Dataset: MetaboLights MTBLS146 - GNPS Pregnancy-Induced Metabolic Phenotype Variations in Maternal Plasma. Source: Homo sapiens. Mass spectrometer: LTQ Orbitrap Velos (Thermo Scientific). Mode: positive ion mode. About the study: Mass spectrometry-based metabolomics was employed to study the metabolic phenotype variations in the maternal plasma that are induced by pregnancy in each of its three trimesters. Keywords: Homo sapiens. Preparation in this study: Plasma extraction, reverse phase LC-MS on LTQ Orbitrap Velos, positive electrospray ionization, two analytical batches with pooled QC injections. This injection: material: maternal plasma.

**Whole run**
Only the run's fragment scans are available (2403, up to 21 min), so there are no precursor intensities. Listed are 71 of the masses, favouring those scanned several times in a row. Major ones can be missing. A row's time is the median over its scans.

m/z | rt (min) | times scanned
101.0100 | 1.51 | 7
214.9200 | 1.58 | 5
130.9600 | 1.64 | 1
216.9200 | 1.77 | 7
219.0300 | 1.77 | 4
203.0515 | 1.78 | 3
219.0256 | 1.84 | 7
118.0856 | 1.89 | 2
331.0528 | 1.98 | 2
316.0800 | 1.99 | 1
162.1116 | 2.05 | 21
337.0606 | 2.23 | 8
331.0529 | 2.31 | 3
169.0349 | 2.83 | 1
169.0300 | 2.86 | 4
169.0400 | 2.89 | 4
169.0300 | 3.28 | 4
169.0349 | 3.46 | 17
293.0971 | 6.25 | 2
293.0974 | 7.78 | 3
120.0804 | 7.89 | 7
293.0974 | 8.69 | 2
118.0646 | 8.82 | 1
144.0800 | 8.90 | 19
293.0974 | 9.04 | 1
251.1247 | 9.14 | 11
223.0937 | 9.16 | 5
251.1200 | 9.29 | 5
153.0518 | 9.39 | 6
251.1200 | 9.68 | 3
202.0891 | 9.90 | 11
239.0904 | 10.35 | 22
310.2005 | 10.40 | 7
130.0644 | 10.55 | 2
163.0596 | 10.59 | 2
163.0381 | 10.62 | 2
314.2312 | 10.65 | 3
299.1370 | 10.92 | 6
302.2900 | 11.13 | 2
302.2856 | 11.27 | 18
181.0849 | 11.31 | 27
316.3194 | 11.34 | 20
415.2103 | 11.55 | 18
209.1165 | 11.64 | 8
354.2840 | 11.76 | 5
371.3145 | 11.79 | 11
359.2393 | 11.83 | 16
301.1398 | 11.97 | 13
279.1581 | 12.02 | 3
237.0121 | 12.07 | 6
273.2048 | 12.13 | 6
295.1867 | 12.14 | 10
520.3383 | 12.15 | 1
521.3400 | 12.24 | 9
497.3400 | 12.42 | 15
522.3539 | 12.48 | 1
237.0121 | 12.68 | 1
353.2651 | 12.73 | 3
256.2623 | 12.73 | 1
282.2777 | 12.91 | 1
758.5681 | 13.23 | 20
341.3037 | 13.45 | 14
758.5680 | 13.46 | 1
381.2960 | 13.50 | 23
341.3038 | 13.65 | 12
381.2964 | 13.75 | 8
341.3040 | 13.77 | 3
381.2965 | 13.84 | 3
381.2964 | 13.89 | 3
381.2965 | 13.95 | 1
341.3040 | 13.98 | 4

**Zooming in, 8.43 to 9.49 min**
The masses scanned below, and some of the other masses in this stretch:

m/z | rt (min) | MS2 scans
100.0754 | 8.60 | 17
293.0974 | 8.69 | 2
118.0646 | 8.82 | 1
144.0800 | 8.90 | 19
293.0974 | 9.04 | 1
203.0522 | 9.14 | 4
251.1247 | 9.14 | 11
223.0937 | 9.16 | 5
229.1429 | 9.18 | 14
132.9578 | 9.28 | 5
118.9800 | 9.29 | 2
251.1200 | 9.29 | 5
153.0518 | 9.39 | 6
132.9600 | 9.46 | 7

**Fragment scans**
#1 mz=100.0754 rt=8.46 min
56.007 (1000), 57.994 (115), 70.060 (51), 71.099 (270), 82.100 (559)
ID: Best ion formula, uncertain: C5H10NO+. Much of the strong signal is not assigned to this ion.

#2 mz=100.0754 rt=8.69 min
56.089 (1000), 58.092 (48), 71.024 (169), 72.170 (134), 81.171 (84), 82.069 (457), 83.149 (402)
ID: Best ion formula, uncertain: C5H10NO+. Much of the strong signal is not assigned to this ion.

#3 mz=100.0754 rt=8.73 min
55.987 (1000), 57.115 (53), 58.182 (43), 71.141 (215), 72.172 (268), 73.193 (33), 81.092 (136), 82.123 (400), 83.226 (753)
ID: Best ion formula, uncertain: C5H10NO+. This scan alone may not settle the call. Much of the strong signal is not assigned to this ion.

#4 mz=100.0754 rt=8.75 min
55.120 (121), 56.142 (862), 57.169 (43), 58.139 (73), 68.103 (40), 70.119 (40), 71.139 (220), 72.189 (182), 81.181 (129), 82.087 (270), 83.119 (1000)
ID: Best ion formula, uncertain: C5H10NO+. This scan alone may not settle the call. Much of the strong signal is not assigned to this ion.

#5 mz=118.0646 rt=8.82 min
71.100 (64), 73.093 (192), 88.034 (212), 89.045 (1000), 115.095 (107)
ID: Best ion formula, uncertain: C8H8N+. This scan alone may not settle the call. Much of the strong signal is not assigned to this ion.

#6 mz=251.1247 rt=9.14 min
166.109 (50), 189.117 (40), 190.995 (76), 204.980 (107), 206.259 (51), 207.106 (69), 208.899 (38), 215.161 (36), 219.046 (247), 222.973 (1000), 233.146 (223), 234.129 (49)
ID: Composition C12H20NaO4+; not identified further. Another ion of the same compound would help confirm this. Much of the strong signal is not assigned to this ion.

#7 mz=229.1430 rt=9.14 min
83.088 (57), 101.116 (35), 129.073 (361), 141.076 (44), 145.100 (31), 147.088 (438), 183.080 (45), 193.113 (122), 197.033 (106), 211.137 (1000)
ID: Best ion formula, uncertain: C12H21O4+. This scan alone may not settle the call. Much of the strong signal is not assigned to this ion.

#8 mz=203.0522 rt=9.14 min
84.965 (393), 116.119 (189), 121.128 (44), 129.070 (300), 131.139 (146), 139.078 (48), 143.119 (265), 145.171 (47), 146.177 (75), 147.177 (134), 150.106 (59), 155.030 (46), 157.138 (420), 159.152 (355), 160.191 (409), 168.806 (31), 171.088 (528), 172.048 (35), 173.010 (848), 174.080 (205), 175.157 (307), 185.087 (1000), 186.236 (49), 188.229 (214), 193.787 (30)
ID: Best ion formula, uncertain: C7H8N4NaO2+. Another ion of the same compound would help confirm this. Much of the strong signal is not assigned to this ion.

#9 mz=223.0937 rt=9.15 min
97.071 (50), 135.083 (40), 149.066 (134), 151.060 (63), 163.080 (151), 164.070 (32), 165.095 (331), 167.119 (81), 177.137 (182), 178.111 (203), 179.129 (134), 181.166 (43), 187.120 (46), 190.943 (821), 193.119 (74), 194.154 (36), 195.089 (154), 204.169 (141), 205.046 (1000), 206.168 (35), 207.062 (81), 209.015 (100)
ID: Best ion formula, uncertain: C10H16NaO4+. The call may need more than this one scan. Much of the strong signal is not assigned to this ion.

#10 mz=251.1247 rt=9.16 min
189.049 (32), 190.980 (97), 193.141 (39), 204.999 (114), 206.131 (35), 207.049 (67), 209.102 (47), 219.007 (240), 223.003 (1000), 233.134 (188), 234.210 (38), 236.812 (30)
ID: Best ion formula, uncertain: C12H20NaO4+. Another ion of the same compound would help confirm this. Much of the strong signal is not assigned to this ion.

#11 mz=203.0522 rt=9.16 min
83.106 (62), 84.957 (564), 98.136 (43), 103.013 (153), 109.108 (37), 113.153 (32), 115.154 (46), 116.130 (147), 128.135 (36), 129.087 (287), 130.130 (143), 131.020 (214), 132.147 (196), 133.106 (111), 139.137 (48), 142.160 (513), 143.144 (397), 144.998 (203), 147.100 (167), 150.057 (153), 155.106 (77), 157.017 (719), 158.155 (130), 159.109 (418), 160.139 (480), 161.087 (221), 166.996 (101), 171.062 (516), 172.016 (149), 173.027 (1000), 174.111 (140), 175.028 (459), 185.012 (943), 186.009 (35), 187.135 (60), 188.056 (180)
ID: Best ion formula, uncertain: C7H8N4NaO2+. Another ion of the same compound would help confirm this. Much of the strong signal is not assigned to this ion.

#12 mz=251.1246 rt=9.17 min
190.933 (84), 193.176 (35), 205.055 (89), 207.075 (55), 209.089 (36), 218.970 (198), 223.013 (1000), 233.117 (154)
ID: Best ion formula, uncertain: C12H20NaO4+. Another ion of the same compound would help confirm this. Much of the strong signal is not assigned to this ion.

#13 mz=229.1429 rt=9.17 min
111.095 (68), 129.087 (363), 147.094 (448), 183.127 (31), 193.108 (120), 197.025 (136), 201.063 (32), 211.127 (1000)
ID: Best ion formula, uncertain: C12H21O4+. This scan alone may not settle the call. Much of the strong signal is not assigned to this ion.

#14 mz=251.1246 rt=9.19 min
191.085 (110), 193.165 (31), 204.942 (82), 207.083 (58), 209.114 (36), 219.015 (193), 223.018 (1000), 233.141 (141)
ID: Best ion formula, uncertain: C12H20NaO4+. Another ion of the same compound would help confirm this. Much of the strong signal is not assigned to this ion.

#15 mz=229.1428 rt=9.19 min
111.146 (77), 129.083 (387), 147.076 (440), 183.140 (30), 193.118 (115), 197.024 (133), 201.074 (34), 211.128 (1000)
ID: Best ion formula, uncertain: C12H21O4+. This scan alone may not settle the call. Much of the strong signal is not assigned to this ion.

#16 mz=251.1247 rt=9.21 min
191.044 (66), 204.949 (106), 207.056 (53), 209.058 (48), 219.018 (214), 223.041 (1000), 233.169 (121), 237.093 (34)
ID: Best ion formula, uncertain: C12H20NaO4+. Another ion of the same compound would help confirm this. Much of the strong signal is not assigned to this ion.

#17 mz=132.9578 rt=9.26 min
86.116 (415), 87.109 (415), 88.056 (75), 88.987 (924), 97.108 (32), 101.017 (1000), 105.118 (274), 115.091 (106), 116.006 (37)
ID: Reads as inorganic or metal-containing ion. This scan alone may not settle the call. Confidence 0.66.

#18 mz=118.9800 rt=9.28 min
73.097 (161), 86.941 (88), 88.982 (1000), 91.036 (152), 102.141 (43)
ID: Reads as inorganic or metal-containing ion. This scan alone may not settle the call. Confidence 0.78.

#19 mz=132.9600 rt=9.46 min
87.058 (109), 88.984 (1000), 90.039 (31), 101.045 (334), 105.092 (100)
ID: Reads as inorganic or metal-containing ion. This scan alone may not settle the call. Confidence 0.78.

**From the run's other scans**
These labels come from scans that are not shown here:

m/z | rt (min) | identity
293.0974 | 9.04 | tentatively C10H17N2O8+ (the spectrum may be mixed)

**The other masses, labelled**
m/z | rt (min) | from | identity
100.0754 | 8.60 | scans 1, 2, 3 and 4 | tentatively C5H10NO+ (the spectrum may be mixed)
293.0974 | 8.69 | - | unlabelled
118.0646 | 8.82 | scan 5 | tentatively C8H8N+ (the spectrum may be mixed)
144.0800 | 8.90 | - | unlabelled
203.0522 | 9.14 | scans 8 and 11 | tentatively C7H8N4NaO2+ (the spectrum may be mixed)
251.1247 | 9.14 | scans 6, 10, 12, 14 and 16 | probably C12H20NaO4+ (the spectrum may be mixed)
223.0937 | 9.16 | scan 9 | tentatively C10H16NaO4+ (the spectrum may be mixed)
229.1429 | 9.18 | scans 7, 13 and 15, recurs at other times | tentatively C12H21O4+ (the spectrum may be mixed) (perhaps background, or a peak's tail)
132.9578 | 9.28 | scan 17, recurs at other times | probably an inorganic or metal-containing ion (perhaps background, or a peak's tail)
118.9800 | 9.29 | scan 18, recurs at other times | probably an inorganic or metal-containing ion (perhaps background, or a peak's tail)
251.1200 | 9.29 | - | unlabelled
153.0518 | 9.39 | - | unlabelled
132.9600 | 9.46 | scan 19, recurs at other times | probably an inorganic or metal-containing ion (perhaps background, or a peak's tail)